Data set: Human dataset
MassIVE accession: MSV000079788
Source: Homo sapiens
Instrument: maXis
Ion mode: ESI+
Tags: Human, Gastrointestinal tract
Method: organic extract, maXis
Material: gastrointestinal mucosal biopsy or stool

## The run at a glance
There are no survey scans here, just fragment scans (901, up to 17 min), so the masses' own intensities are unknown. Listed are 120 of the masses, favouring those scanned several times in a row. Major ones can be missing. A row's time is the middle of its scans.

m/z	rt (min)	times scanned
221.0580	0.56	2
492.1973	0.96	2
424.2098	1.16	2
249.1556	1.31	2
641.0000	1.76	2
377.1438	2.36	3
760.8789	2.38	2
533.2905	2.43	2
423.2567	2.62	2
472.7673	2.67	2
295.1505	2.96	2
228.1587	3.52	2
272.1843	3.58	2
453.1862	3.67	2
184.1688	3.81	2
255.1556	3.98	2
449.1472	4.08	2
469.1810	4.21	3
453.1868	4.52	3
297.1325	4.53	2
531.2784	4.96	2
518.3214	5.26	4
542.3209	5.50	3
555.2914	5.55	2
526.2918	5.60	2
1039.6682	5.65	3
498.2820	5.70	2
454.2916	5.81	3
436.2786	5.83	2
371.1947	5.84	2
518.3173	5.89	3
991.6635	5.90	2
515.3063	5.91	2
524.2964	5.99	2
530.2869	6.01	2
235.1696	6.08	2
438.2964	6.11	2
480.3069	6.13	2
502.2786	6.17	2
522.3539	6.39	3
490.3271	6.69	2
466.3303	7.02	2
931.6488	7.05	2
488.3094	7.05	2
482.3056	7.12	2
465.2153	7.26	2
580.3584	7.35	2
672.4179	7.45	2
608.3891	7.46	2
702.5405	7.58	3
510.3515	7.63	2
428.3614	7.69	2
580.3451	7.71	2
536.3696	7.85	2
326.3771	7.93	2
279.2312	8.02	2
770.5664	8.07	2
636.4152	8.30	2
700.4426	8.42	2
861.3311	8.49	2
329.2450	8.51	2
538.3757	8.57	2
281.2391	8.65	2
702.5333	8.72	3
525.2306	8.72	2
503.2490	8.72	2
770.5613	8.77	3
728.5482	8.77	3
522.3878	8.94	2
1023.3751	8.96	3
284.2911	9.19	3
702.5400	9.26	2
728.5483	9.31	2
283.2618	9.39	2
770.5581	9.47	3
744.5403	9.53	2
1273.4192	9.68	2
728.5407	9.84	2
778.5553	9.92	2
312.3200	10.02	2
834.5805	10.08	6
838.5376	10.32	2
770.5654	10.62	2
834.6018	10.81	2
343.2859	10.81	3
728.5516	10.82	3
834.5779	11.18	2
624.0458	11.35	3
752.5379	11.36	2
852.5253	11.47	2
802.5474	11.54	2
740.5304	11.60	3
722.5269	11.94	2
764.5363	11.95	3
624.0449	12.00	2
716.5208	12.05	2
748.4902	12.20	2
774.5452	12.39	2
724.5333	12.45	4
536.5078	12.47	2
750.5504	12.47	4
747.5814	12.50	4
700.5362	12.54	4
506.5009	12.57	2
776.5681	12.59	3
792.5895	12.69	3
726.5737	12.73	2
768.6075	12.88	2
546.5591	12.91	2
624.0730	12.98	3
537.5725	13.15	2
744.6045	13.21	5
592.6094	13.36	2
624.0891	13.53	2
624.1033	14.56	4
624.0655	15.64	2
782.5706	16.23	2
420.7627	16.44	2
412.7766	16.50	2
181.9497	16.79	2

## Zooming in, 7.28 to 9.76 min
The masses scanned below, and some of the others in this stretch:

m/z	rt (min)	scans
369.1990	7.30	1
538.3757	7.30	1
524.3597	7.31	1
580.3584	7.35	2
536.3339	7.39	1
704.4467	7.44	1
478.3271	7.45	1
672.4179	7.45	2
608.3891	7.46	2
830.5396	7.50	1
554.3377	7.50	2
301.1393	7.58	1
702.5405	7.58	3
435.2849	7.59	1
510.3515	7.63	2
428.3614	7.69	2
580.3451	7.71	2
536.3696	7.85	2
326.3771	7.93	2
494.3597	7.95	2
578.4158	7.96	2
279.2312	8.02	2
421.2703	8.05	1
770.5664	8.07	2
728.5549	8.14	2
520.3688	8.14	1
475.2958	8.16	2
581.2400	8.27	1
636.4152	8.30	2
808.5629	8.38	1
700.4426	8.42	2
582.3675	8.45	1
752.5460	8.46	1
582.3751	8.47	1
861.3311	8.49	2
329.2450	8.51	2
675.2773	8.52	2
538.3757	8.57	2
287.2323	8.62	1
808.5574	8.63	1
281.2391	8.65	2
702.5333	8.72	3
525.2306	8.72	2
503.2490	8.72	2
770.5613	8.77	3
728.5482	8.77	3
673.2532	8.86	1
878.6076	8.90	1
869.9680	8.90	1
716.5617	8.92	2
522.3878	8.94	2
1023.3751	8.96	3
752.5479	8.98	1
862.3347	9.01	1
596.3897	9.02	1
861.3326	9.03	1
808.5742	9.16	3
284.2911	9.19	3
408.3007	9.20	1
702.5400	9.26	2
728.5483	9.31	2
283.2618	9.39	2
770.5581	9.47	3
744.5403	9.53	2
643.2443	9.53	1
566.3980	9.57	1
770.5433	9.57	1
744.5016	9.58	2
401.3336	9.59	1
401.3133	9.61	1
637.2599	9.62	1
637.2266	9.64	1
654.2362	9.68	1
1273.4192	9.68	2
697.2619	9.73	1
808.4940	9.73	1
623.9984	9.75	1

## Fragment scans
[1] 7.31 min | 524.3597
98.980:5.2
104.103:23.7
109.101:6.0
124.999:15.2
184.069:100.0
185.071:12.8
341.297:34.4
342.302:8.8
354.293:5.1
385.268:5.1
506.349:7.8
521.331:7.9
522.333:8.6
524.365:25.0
Ion formula probably C26H53NO7P+. What was isolated is the M+2 isotope of that ion.

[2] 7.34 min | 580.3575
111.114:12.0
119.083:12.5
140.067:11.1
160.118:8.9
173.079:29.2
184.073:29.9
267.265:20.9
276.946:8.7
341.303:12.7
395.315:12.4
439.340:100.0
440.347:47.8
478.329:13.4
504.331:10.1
Ion formula probably C28H55NO9P+. Confidence 0.52.
Peak formulas, by exact mass: m/z 504.331 C22H51NO9P+ (loss of C6H4); m/z 478.329 C24H49NO6P+; m/z 439.340 C26H47O5+; m/z 395.315 C24H43O4+; m/z 341.303 C21H41O3+; m/z 267.265 C18H35O+; m/z 173.079 C8H13O4+; m/z 119.083 C9H11+

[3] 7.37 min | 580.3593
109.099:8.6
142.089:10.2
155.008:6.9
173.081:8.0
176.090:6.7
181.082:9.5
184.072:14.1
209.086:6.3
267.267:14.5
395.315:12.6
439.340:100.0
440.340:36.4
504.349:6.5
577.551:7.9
Ion formula probably C28H55NO9P+. Confidence 0.54.
Peak formulas, by exact mass: m/z 439.340 C26H47O5+; m/z 395.315 C24H43O4+; m/z 267.267 C18H35O+; m/z 176.090 C7H14NO4+; m/z 173.081 C8H13O4+; m/z 155.008 C3H8O5P+; m/z 109.099 C8H13+

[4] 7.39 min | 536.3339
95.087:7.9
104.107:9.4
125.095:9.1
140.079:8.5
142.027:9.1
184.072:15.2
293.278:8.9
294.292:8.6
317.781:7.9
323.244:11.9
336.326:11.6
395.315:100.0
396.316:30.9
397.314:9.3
Ion formula probably C26H51NO8P+. Confidence 0.79. Class: Glycerophospholipids.
Peak formulas, by exact mass: m/z 395.315 C24H43O4+; m/z 336.326 C22H42NO+; m/z 125.095 C8H13O+; m/z 104.107 C5H14NO+

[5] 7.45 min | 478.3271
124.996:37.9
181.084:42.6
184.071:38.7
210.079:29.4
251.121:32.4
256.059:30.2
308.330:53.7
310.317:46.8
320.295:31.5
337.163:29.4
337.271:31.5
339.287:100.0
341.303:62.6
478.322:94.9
Tentative formulas, best first: C26H44N3O5+ 0.13.

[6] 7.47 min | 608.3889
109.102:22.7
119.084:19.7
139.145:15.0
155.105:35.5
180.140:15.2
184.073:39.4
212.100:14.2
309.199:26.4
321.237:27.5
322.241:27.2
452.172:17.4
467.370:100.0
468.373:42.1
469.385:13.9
Ion formula probably C30H59NO9P+. Confidence 0.76. Class: Glycerophospholipids.
Peak formulas, by exact mass: m/z 469.385 C28H53O5+; m/z 467.370 C28H51O5+; m/z 155.105 C9H15O2+; m/z 119.084 C9H11+; m/z 109.102 C8H13+

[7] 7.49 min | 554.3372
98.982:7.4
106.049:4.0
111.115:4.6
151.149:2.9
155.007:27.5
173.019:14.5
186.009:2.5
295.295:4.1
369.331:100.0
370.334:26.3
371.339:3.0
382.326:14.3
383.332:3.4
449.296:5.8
Likely the lipid LPS 20:0 (C26H52NO9P, [M+H]+). This scan alone may not settle the call. Confidence 0.72.
Peak formulas, by exact mass: m/z 382.326 C23H44NO3+; m/z 369.331 C23H45O3+; m/z 295.295 C20H39O+; m/z 173.019 C3H10O6P+; m/z 111.115 C8H15+; m/z 106.049 C3H8NO3+; m/z 98.982 H4O4P+

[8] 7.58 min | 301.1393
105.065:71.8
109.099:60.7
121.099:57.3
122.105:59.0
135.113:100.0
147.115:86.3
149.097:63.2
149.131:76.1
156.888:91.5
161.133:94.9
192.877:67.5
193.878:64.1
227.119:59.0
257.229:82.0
Ion formula probably C18H21O4+. This spectrum alone may not be enough to confirm it. Much of the strong signal is not assigned to this ion.

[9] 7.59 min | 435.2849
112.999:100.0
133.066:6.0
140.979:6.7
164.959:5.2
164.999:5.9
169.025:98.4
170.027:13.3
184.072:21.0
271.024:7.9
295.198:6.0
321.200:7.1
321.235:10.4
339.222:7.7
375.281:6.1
Ion C22H44O6P+, likely [M+H-H2O]+ of C22H45O7P; structure open. This scan alone may not settle the call. Confidence 0.70.
Peak formulas, by exact mass: m/z 295.198 C14H32O4P+; m/z 169.025 C4H10O5P+; m/z 112.999 CH6O4P+
Candidates, with the chance of each: CCCCCCCCCCCCCCCCCC(=O)OCC(O)COP(=O)(O)OC as [M+H-H2O]+, p=15%; (4-octadecanoyloxy-3-oxobutyl)phosphonic acid, CCCCCCCCCCCCCCCCCC(=O)OCC(=O)CCP(=O)(O)O as [M+H]+, p=4%; other, p=81%

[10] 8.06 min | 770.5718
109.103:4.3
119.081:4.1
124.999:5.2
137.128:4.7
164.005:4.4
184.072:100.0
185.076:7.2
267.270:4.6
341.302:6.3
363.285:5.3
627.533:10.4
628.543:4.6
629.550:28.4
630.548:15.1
The ion is C43H81NO8P+. Confidence 1.00. Class: Glycerophospholipids.
Peak formulas, by exact mass: m/z 629.550 C41H73O4+; m/z 627.533 C41H71O4+; m/z 363.285 C23H39O3+; m/z 341.302 C21H41O3+; m/z 124.999 C2H6O4P+

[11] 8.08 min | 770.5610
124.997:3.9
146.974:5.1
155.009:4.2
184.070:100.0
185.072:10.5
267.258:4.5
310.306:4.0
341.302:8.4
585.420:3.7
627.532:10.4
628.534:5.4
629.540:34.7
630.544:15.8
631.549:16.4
The ion is C43H81NO8P+. Confidence 1.00. Class: Glycerophospholipids.
Peak formulas, by exact mass: m/z 628.534 C37H75NO4P+; m/z 627.532 C41H71O4+; m/z 341.302 C21H41O3+; m/z 155.009 C3H8O5P+

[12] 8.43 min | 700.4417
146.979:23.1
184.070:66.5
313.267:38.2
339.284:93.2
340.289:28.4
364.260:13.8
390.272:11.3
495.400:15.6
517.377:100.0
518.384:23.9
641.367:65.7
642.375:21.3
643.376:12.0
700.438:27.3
Ion formula probably C35H68NNaO9P+. This scan alone may not settle the call. Confidence 0.61.
Peak formulas, by exact mass: m/z 642.375 C31H58NNaO9P+ (loss of C4H10)

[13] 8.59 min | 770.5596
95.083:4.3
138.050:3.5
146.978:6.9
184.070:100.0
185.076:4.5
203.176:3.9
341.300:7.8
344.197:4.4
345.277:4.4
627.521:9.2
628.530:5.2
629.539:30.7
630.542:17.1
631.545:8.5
Ion formula probably C43H81NO8P+. This scan alone may not settle the call. Confidence 0.85.
Peak formulas, by exact mass: m/z 630.542 C40H72NO4+; m/z 628.530 C40H70NO4+; m/z 345.277 C23H37O2+; m/z 341.300 C21H41O3+

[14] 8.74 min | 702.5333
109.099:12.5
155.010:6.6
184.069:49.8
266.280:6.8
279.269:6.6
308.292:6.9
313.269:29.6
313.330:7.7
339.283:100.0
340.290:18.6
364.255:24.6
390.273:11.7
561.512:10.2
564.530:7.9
Ion formula probably C39H77NO7P+. This scan alone may not settle the call.

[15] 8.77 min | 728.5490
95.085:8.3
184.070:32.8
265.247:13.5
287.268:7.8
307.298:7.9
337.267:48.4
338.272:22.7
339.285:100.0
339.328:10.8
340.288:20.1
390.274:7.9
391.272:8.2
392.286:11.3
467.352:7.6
The ion is C41H79NO7P+. Confidence 0.91. Class: Glycerophospholipids. This scan alone may not settle the call.
Peak formulas, by exact mass: m/z 392.286 C20H43NO4P+; m/z 339.328 C22H43O2+; m/z 339.285 C21H39O3+; m/z 307.298 C21H39O+; m/z 95.085 C7H11+

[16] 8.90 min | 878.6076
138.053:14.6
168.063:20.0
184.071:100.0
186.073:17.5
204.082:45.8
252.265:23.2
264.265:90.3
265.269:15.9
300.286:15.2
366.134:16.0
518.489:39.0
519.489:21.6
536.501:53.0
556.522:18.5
Not annotated.

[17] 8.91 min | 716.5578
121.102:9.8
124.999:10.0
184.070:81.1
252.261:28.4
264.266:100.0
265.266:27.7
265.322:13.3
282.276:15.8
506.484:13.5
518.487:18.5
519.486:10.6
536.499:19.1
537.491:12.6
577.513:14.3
Lipid: PC O-32:2 (C40H78NO7P, [M+H]+). Sum composition; the individual chains are not resolved.
Peak formulas, by exact mass: m/z 536.499 C34H66NO3+; m/z 282.276 C18H36NO+; m/z 264.266 C18H34N+; m/z 124.999 C2H6O4P+; m/z 121.102 C9H13+

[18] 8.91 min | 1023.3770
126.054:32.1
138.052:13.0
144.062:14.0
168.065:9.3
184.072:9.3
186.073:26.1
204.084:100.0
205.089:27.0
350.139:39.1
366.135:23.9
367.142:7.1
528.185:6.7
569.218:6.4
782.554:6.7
Ion formula probably C40H67N2O28+. Confidence 0.59.
Peak formulas, by exact mass: m/z 204.084 C8H14NO5+; m/z 186.073 C8H12NO4+; m/z 168.065 C8H10NO3+; m/z 126.054 C6H8NO2+

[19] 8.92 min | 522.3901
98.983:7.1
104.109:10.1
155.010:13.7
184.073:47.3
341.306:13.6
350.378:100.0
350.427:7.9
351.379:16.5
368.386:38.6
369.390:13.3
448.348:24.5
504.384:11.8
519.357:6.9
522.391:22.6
A weak lead: LPE O-22:1, C27H56NO6P, [M+H]+. Confidence 0.59.
Peak formulas, by exact mass: m/z 522.391 C27H57NO6P+ precursor; m/z 448.348 C24H51NO4P+ (loss of C3H6O2); m/z 368.386 C24H50NO+; m/z 350.378 C24H48N+; m/z 155.010 C3H8O5P+; m/z 98.983 H4O4P+

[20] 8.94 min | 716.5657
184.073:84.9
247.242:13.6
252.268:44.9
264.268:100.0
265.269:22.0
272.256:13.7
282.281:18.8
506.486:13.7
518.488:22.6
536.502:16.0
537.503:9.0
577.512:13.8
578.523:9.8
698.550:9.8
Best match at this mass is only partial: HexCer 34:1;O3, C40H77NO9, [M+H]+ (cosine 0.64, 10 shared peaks). Tentative formulas, best first: C40H78NO9+ 0.43. Losses from the precursor: C6H12O6 to 536.502.

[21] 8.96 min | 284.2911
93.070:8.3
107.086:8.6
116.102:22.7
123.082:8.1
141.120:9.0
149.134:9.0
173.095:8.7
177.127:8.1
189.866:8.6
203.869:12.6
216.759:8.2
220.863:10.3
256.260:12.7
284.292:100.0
Ion formula probably C18H38NO+. This scan alone may not settle the call.

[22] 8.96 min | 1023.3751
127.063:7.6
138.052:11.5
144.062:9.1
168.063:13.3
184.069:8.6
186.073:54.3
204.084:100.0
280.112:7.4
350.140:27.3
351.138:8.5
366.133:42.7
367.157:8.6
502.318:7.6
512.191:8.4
Ion formula probably C40H67N2O28+. Confidence 0.59.
Peak formulas, by exact mass: m/z 367.157 C15H27O10+; m/z 366.133 C21H20NO5+; m/z 280.112 C21H14N+; m/z 204.084 C8H14NO5+

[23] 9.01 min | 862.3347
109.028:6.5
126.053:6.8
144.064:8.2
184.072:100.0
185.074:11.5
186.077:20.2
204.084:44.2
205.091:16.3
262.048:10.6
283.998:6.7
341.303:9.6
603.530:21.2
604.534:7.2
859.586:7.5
No confident match or formula.

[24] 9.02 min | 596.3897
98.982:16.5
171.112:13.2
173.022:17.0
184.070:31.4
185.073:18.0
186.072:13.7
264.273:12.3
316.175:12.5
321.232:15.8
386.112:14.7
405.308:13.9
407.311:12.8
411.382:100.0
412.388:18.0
A weak lead: LPS 23:0, C29H58NO9P, [M+H]+. This scan alone may not settle the call. Confidence 0.68.
Peak formulas, by exact mass: m/z 411.382 C26H51O3+; m/z 405.308 C22H46O4P+; m/z 316.175 C15H26NO6+; m/z 98.982 H4O4P+

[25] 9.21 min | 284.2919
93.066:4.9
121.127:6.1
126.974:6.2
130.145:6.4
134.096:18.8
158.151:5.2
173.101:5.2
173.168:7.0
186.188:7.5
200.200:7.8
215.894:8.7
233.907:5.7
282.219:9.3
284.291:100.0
Ion formula probably C18H38NO+. This scan alone may not settle the call.

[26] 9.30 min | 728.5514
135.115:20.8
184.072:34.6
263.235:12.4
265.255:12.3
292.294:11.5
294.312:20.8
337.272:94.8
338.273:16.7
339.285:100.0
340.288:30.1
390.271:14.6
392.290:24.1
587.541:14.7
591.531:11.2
Ion C41H79NO7P+, likely [M+H]+ of C41H78NO7P; structure open. Confidence 0.87. Class: Glycerophospholipids. This scan alone may not settle the call.
Peak formulas, by exact mass: m/z 591.531 C38H71O4+; m/z 587.541 C39H71O3+; m/z 390.271 C20H41NO4P+; m/z 339.285 C21H39O3+; m/z 337.272 C21H37O3+; m/z 294.312 C20H40N+; m/z 263.235 C18H31O+; m/z 135.115 C10H15+

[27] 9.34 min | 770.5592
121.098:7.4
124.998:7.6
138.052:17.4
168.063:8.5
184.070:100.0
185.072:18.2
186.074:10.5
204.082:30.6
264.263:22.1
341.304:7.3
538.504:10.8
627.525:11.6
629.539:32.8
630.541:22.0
Ion formula probably C43H81NO8P+. Confidence 0.59.
Peak formulas, by exact mass: m/z 630.541 C40H72NO4+; m/z 341.304 C21H41O3+; m/z 168.063 C8H10NO3+; m/z 124.998 C2H6O4P+

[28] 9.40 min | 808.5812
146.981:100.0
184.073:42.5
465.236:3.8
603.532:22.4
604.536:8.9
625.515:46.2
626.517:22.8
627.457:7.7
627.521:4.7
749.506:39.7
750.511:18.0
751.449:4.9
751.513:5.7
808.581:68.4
The ion is C44H84NNaO8P+. Confidence 0.95. Class: Glycerophospholipids.
Peak formulas, by exact mass: m/z 808.581 C44H84NNaO8P+ precursor; m/z 749.506 C41H75NaO8P+ (loss of C3H9N); m/z 146.981 C2H5NaO4P+

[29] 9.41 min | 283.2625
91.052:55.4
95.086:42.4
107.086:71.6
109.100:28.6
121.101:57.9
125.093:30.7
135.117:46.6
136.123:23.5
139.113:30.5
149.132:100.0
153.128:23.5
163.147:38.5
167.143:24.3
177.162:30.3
Ion C18H35O2+, likely [M+H]+ of C18H34O2; structure open. This scan alone may not settle the call. Confidence 0.81.
Peak formulas, by exact mass: m/z 167.143 C11H19O+; m/z 153.128 C10H17O+; m/z 149.132 C11H17+; m/z 135.117 C10H15+; m/z 121.101 C9H13+; m/z 109.100 C8H13+; m/z 107.086 C8H11+; m/z 95.086 C7H11+; m/z 91.052 C7H7+

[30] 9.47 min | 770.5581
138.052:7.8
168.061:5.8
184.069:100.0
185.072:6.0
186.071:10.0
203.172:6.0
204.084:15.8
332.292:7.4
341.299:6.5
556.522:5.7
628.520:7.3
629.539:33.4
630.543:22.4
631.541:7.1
Ion formula probably C43H81NO8P+. This scan alone may not settle the call.

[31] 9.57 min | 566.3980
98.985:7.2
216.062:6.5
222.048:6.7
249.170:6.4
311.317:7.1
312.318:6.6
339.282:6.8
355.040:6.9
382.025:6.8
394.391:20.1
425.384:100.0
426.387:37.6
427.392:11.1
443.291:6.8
Unknown.

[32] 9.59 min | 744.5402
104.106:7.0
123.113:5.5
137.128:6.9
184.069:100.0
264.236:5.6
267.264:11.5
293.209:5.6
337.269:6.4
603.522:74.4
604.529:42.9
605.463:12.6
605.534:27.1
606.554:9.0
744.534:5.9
Losses from the precursor: C2H8NO4P to 603.522. Low-mass fragments fit 104.106 C5H14NO+.

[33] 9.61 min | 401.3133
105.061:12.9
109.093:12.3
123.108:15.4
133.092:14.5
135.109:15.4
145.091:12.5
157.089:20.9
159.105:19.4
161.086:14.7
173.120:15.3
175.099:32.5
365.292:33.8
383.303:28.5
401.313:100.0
Tentative formulas, best first: C25H41N2O2+ 0.63. The first would be C25H40N2O2 as [M+H]+. Under C25H41N2O2+: peaks explained: 383.303 C25H39N2O+, 365.292 C25H37N2+. Losses from the precursor: H2O to 383.303, 2 H2O to 365.292.

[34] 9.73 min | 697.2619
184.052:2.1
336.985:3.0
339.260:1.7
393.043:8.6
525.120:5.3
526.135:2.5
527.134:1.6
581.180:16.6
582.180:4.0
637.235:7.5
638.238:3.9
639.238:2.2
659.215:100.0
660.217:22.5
Unknown.

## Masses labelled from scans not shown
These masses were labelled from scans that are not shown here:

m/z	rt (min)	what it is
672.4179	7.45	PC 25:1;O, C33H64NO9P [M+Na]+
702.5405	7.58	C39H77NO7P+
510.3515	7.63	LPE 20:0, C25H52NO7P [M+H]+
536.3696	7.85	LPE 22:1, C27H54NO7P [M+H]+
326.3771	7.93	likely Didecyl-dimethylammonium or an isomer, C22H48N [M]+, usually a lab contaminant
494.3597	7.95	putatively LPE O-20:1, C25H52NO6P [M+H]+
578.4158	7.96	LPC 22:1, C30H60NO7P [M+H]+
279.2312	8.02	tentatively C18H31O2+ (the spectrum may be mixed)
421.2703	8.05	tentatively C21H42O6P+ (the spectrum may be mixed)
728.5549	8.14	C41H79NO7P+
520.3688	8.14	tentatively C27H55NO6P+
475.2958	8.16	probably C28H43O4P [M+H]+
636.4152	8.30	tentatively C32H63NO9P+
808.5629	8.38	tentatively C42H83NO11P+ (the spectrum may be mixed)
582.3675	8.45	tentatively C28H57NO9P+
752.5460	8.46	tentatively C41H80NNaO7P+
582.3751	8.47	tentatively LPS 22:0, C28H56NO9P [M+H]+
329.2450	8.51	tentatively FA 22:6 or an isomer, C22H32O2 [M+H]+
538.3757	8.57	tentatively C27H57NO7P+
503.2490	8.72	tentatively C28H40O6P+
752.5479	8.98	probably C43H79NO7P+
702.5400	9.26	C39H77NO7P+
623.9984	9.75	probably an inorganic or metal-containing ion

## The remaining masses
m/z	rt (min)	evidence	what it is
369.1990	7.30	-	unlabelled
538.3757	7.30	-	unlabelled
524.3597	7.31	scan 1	perhaps an isotope peak of C26H53NO7P+
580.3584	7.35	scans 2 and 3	tentatively C28H55NO9P+
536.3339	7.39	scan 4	tentatively C26H51NO8P+
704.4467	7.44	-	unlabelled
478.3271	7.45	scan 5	unlabelled
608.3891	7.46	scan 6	tentatively C30H59NO9P+
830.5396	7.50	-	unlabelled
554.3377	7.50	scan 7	likely LPS 20:0, C26H52NO9P [M+H]+
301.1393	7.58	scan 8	tentatively C18H21O4+ (the spectrum may be mixed)
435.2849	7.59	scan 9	probably C22H45O7P [M+H-H2O]+
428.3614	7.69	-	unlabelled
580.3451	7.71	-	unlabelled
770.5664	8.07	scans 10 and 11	C43H81NO8P+
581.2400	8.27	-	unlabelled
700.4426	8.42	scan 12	tentatively C35H68NNaO9P+
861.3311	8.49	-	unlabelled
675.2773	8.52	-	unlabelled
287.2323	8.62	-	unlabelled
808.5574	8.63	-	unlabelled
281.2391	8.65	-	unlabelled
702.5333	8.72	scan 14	tentatively C39H77NO7P+
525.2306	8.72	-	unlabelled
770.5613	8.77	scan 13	tentatively C43H81NO8P+
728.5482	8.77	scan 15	probably C41H79NO7P+
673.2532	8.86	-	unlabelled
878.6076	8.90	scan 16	unlabelled
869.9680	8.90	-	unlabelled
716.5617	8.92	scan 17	PC O-32:2, C40H78NO7P [M+H]+
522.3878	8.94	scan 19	tentatively LPE O-22:1, C27H56NO6P [M+H]+
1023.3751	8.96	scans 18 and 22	tentatively C40H67N2O28+
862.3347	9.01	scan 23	unlabelled
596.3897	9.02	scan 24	tentatively LPS 23:0, C29H58NO9P [M+H]+
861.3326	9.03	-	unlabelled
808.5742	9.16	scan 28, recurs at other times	C44H84NNaO8P+ (perhaps background, or a peak's tail)
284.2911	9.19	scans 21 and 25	tentatively C18H38NO+
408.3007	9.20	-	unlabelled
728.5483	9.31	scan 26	probably C41H78NO7P [M+H]+
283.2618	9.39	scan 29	probably C18H34O2 [M+H]+
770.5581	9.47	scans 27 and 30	tentatively C43H81NO8P+
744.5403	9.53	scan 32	unlabelled
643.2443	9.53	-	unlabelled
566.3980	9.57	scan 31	unlabelled
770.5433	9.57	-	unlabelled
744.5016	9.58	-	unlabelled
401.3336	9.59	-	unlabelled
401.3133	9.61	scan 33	unlabelled
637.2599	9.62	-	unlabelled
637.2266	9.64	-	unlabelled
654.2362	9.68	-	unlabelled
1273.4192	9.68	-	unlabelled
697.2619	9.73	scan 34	unlabelled
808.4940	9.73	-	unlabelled